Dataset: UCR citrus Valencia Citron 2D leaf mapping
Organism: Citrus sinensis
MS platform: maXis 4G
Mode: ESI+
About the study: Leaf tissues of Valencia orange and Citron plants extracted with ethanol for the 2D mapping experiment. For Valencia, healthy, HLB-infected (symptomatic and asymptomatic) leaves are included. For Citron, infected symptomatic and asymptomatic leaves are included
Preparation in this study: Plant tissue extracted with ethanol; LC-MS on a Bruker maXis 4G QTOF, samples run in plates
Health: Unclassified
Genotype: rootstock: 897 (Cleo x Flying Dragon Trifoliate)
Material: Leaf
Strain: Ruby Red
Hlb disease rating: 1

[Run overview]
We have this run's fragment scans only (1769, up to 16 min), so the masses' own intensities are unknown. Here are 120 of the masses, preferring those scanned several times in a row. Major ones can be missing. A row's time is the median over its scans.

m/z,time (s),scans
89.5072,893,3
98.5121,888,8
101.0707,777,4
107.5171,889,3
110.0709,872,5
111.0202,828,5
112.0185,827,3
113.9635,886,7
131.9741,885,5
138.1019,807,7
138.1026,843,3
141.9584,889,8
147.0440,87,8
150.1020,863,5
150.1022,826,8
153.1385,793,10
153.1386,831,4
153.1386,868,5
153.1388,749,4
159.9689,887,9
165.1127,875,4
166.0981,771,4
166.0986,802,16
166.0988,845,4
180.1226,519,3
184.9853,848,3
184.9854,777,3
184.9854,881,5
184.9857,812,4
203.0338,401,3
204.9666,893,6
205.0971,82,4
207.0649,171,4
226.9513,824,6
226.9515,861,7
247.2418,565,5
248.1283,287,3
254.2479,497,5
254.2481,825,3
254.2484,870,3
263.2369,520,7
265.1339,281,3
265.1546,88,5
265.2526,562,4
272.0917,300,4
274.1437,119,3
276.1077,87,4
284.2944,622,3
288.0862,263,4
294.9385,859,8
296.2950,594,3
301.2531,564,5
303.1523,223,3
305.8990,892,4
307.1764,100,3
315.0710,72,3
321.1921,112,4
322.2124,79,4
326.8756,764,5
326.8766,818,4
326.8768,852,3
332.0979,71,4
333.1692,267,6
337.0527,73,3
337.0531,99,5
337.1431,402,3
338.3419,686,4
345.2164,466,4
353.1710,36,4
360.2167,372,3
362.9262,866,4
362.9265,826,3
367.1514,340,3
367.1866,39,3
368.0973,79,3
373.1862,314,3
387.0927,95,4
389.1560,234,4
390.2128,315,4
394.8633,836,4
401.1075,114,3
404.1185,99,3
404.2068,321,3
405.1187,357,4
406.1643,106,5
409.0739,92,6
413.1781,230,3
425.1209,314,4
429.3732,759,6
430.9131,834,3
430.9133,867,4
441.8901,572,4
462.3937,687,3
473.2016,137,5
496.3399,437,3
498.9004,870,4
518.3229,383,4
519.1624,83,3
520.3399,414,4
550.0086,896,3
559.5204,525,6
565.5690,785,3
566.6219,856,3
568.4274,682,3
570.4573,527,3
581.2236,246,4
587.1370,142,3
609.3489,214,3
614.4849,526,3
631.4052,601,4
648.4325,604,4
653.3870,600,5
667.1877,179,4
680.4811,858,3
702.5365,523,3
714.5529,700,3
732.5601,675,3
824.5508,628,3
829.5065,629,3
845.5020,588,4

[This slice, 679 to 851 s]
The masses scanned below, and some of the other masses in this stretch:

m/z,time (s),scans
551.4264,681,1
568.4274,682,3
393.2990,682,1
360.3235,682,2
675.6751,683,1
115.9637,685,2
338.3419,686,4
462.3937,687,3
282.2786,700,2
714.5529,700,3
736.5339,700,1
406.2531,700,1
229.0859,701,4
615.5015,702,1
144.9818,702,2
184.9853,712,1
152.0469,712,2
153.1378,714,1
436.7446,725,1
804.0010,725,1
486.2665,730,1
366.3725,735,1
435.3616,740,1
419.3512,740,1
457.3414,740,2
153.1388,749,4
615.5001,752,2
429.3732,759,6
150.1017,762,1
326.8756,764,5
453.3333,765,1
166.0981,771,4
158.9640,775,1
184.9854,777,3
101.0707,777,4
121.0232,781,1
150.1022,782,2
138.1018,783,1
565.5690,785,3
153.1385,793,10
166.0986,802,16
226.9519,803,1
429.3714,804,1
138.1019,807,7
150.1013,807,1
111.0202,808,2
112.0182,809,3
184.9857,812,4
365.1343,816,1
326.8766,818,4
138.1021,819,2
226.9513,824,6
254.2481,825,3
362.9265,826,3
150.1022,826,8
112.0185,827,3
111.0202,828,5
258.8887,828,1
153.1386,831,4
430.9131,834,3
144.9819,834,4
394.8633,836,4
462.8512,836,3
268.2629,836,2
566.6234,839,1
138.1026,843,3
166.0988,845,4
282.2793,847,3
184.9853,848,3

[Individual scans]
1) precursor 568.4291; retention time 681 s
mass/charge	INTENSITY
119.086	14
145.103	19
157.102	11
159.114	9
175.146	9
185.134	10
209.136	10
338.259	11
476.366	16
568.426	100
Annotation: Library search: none. No confident formula. Low-mass fragments fit 157.102 C12H13+, 119.086 C9H11+.

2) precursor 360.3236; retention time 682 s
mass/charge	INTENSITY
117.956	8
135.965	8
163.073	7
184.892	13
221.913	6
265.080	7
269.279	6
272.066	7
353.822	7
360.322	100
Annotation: The ion is C22H43NNaO+. Another ion of the same compound would help confirm this.

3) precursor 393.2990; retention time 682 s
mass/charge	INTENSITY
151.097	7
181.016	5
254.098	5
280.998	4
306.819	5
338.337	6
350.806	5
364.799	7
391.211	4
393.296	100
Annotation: Ion formula probably C24H41O4+. A better scan would help confirm this.

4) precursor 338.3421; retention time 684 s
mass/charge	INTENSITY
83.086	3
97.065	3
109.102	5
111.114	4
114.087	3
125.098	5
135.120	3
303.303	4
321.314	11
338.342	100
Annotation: Probably FA 22:1 amide, C22H43NO, as [M+H]+. Confidence 0.90.
Peak formulas, by exact mass:
m/z 83.086 C6H11+
m/z 97.065 C6H9O+
m/z 109.102 C8H13+
m/z 303.303 C22H39+ (loss of H2O + NH3)
m/z 321.314 C22H41O+ (loss of NH3)
m/z 338.342 C22H44NO+ precursor

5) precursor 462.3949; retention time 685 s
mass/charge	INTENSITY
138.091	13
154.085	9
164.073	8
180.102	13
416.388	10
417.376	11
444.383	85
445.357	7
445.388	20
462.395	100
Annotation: Likely formula C29H51NO3 ([M+H]+, ion C29H52NO3+). Confidence 0.78.
Peak formulas, by exact mass:
m/z 138.091 C8H12NO+
m/z 154.085 C8H12NO2+
m/z 180.102 C10H14NO2+
m/z 416.388 C28H50NO+ (loss of CH2O2)
m/z 444.383 C29H50NO2+ (loss of H2O)
m/z 462.395 C29H52NO3+ precursor

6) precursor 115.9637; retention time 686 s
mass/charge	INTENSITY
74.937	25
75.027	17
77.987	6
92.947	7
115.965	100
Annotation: Likely inorganic or metal-containing ion. A better scan would help confirm this. Confidence 0.78.

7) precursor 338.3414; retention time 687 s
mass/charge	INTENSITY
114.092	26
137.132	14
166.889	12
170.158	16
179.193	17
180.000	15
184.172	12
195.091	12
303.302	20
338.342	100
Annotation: Ion formula probably C22H44NO+.

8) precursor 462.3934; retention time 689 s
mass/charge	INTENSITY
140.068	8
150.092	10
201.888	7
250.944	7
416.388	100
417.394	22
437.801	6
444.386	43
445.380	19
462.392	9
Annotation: Ion formula probably C29H52NO3+. Confidence 0.84.
Peak formulas, by exact mass:
m/z 150.092 C9H12NO+
m/z 416.388 C28H50NO+ (loss of CH2O2)
m/z 444.386 C29H50NO2+ (loss of H2O)
m/z 462.392 C29H52NO3+ precursor

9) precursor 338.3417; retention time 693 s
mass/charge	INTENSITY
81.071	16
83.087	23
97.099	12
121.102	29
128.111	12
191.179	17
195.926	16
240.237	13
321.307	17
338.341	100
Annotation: Ion formula probably C22H44NO+.

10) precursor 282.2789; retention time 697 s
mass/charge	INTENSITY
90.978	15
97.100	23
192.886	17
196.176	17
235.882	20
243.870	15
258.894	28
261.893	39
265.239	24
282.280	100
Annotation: Ion formula probably C18H36NO+. Much of the strong signal is not assigned to this ion.

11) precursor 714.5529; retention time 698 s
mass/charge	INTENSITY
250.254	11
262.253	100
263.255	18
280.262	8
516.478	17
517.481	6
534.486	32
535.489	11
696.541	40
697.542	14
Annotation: A weak lead: HexCer 34:2;O3, C40H75NO9, [M+H]+. Confidence 0.52.
Peak formulas, by exact mass:
m/z 250.254 C17H32N+
m/z 262.253 C18H32N+
m/z 280.262 C18H34NO+
m/z 516.478 C34H62NO2+
m/z 534.486 C34H64NO3+
m/z 696.541 C40H74NO8+ (loss of H2O)

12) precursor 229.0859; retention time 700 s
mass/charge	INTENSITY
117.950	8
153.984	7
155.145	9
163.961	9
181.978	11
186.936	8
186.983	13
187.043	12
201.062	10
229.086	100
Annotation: The ion is C14H13O3+. A better scan would help confirm this.

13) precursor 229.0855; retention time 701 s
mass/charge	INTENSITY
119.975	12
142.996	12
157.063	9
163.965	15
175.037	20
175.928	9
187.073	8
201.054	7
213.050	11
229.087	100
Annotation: Ion formula probably C14H13O3+.

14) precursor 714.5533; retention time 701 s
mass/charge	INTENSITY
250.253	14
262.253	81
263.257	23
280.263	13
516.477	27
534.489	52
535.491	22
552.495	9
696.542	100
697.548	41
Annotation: A weak lead: HexCer 34:2;O3, C40H75NO9, [M+H]+. Confidence 0.51.
Peak formulas, by exact mass:
m/z 250.253 C17H32N+
m/z 262.253 C18H32N+
m/z 280.263 C18H34NO+
m/z 516.477 C34H62NO2+
m/z 534.489 C34H64NO3+
m/z 552.495 C34H66NO4+
m/z 696.542 C40H74NO8+ (loss of H2O)

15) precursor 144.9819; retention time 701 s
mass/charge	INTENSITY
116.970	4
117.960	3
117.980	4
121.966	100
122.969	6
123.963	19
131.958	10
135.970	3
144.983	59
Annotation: Likely inorganic or metal-containing ion. Confidence 0.80.

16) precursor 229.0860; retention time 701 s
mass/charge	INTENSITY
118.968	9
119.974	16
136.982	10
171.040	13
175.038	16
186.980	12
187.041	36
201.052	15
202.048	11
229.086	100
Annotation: The ion is C14H13O3+. A better scan would help confirm this.

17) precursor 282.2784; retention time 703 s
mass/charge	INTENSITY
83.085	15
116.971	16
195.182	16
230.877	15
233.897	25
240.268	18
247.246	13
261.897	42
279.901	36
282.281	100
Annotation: Ion formula probably C18H36NO+. A better scan would help confirm this. Much of the strong signal is not assigned to this ion.

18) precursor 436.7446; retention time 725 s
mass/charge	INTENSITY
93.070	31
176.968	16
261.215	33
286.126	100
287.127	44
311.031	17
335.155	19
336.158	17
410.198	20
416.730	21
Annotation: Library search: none. No confident formula. Low-mass fragments fit 93.070 C7H9+.

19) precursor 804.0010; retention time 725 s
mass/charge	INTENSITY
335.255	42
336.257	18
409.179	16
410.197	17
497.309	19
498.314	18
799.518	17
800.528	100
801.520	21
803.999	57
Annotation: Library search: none. No confident formula.

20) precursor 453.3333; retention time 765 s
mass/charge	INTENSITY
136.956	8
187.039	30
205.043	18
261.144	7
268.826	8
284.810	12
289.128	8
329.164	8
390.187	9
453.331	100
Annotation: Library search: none. No confident formula.

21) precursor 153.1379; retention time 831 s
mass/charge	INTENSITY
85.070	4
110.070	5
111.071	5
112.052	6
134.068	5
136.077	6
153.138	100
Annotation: Ion formula probably C9H17N2+. A better scan would help confirm this.

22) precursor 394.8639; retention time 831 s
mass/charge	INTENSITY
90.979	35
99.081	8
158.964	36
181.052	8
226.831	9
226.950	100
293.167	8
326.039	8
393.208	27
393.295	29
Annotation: Likely salt cluster ion: C3H7O8Cl2Na5K+. A better scan would help confirm this. Confidence 0.94.

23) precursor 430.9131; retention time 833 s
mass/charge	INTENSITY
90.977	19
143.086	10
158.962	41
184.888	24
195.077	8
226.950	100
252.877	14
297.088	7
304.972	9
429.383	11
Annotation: Likely salt cluster ion. A better scan would help confirm this. Confidence 0.74.

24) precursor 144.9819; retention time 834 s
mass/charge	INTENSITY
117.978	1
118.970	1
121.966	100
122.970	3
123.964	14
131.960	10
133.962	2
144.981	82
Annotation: Likely inorganic or metal-containing ion. Confidence 0.80.

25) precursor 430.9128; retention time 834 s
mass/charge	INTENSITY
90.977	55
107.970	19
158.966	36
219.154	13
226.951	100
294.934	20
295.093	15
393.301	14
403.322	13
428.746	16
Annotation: Likely salt cluster ion. A better scan would help confirm this. Confidence 0.71.

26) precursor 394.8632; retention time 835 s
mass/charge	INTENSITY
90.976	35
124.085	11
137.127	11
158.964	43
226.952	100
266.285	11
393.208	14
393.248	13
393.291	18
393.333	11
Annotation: Likely salt cluster ion: C3H7O8Cl2Na5K+. A better scan would help confirm this. Confidence 0.94.

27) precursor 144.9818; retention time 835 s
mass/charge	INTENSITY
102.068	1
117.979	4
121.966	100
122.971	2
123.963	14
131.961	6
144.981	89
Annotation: Likely inorganic or metal-containing ion. Confidence 0.80.

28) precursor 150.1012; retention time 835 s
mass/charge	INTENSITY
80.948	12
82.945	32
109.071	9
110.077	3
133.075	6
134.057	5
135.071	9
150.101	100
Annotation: Ion formula probably C8H12N3+. A better scan would help confirm this.

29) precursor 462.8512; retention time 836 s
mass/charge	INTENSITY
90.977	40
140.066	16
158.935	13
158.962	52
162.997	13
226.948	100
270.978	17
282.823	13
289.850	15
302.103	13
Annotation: Likely inorganic or metal-containing ion. A better scan would help confirm this. Confidence 0.77.

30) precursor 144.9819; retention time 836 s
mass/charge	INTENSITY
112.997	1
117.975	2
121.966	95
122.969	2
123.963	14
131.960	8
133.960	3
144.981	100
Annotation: Likely inorganic or metal-containing ion. Confidence 0.80.

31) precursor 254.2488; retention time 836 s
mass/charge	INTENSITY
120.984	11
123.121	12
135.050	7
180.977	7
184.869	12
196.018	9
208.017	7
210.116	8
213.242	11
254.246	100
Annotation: Ion formula probably C16H32NO+. A better scan would help confirm this.

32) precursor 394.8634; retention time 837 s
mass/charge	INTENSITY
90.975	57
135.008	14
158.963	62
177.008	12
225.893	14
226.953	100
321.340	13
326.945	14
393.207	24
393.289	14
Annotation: Likely salt cluster ion: C3H7O8Cl2Na5K+. A better scan would help confirm this. Confidence 0.94.

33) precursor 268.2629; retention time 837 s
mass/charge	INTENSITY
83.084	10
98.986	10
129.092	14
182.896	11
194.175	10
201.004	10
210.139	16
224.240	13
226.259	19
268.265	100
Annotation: Ion formula probably C17H34NO+. A better scan would help confirm this.

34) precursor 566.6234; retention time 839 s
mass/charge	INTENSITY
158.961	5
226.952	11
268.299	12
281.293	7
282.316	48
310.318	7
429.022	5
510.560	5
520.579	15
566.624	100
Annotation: Ion formula probably C38H80NO+. Confidence 0.78.
Peak formulas, by exact mass:
m/z 268.299 C18H38N+
m/z 282.316 C19H40N+
m/z 510.560 C34H72NO+ (loss of C4H8)
m/z 520.579 C36H74N+ (loss of C2H6O)
m/z 566.624 C38H80NO+ precursor

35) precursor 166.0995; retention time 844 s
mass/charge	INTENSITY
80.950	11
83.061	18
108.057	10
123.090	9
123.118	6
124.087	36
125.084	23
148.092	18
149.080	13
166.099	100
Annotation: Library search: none. No confident formula. Low-mass fragments fit 83.061 C4H7N2+.

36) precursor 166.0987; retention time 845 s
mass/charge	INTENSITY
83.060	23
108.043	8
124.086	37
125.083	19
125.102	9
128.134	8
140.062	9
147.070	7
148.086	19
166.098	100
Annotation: Ion formula probably C8H12N3O+. A better scan would help confirm this. Confidence 0.52.
Peak formulas, by exact mass:
m/z 83.060 C4H7N2+ (loss of C4H5NO)
m/z 108.043 C6H6NO+ (loss of C2H6N2)
m/z 124.086 C6H10N3+ (loss of C2H2O)
m/z 148.086 C8H10N3+ (loss of H2O)
m/z 166.098 C8H12N3O+ precursor

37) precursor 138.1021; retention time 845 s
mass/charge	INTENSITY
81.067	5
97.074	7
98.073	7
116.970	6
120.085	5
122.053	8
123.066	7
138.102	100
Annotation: Ion formula probably C7H12N3+. A better scan would help confirm this.

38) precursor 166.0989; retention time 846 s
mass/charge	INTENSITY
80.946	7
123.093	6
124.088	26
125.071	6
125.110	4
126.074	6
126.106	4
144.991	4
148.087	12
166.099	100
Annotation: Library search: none. Formula candidates: C6H17NO2P+ 0.10. Losses from the precursor: H2O to 148.087, C2H2O to 124.088, HNCO to 123.093.

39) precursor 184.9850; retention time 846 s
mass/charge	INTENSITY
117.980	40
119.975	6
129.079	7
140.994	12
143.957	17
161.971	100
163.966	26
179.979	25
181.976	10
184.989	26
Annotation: Likely inorganic or metal-containing ion. Confidence 0.80.

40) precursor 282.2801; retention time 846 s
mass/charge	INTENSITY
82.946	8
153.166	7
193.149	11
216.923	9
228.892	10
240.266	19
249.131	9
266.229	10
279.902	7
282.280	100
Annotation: Ion formula probably C18H36NO+.

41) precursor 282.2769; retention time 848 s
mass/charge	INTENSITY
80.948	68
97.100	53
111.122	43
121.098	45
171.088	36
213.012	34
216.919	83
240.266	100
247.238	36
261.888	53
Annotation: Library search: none. No confident formula. Losses from the precursor: H2O + NH3 to 247.238, C2H2O to 240.266. Low-mass fragments fit 97.100 C7H13+.

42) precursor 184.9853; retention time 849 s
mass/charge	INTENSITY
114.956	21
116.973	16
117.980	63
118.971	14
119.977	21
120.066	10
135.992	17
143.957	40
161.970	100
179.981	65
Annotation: Likely inorganic or metal-containing ion. Confidence 0.80.

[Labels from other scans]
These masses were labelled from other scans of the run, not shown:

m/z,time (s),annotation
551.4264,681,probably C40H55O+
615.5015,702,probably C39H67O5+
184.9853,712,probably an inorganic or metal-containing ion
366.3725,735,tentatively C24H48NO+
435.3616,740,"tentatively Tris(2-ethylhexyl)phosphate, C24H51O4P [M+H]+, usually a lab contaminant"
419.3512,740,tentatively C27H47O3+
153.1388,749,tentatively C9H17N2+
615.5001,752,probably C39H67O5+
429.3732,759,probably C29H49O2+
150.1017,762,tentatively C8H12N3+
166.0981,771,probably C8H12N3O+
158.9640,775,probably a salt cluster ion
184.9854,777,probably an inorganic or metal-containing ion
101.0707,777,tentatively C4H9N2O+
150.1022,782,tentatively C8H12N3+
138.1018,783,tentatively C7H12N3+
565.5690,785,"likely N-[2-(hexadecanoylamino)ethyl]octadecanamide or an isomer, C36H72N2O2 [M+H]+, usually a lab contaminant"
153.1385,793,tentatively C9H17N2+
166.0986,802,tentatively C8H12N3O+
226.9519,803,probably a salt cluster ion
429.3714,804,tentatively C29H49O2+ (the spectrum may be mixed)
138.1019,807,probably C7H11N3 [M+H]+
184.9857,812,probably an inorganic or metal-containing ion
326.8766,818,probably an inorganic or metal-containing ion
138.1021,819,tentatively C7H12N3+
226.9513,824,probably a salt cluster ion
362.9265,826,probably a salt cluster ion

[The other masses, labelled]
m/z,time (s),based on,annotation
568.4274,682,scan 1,unlabelled
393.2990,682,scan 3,tentatively C24H41O4+
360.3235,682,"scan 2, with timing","probably [M+Na]+ of the molecule that gives 338.3419 (likely FA 22:1 amide), usually a lab contaminant"
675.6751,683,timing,"probably [2M+H]+ of the molecule that gives 338.3419 (likely FA 22:1 amide), usually a lab contaminant"
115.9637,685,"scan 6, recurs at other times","probably an inorganic or metal-containing ion (perhaps background, or a peak's tail)"
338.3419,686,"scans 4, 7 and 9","likely FA 22:1 amide, C22H43NO [M+H]+, usually a lab contaminant"
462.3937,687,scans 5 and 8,probably C29H51NO3 [M+H]+
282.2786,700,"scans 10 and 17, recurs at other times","tentatively C18H36NO+ (the spectrum may be mixed) (perhaps background, or a peak's tail)"
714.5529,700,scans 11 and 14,"tentatively HexCer 34:2;O3, C40H75NO9 [M+H]+"
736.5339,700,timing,probably [M+Na]+ of the molecule that gives 714.5529 (tentatively HexCer 34:2;O3)
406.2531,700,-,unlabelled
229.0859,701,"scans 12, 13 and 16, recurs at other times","probably C14H13O3+ (perhaps background, or a peak's tail)"
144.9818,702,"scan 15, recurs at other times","probably an inorganic or metal-containing ion (perhaps background, or a peak's tail)"
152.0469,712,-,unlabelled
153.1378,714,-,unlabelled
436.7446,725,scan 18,unlabelled
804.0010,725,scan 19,unlabelled
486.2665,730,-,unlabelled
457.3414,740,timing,"probably [M+Na]+ of the molecule that gives 435.3616 (tentatively Tris(2-ethylhexyl)phosphate), usually a lab contaminant"
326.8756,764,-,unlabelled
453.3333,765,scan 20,unlabelled
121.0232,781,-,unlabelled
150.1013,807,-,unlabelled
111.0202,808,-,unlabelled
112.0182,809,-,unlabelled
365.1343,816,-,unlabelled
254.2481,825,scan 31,tentatively C16H32NO+
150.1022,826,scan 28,tentatively C8H12N3+
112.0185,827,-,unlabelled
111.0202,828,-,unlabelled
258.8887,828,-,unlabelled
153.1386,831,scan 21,tentatively C9H17N2+
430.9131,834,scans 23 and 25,probably a salt cluster ion
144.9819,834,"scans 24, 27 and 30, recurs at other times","probably an inorganic or metal-containing ion (perhaps background, or a peak's tail)"
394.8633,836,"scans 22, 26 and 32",probably a salt cluster ion
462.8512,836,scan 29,probably an inorganic or metal-containing ion
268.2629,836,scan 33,tentatively C17H34NO+
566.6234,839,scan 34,tentatively C38H80NO+
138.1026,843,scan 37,tentatively C7H12N3+
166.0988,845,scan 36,tentatively C8H12N3O+
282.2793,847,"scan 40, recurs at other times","tentatively C18H36NO+ (perhaps background, or a peak's tail)"
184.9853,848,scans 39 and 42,probably an inorganic or metal-containing ion

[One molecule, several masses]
- At 686 s, 3 masses probably come from one molecule, likely FA 22:1 amide (C22H43NO), usually a lab contaminant: 338.3419 [M+H]+, 360.3235 [M+Na]+ and 675.6751 [2M+H]+.
- At 700 s, 2 masses probably come from one molecule, tentatively HexCer 34:2;O3 (C40H75NO9): 714.5529 [M+H]+ and 736.5339 [M+Na]+.
- At 740 s, 2 masses probably come from one molecule, tentatively Tris(2-ethylhexyl)phosphate (C24H51O4P), usually a lab contaminant: 435.3616 [M+H]+ and 457.3414 [M+Na]+.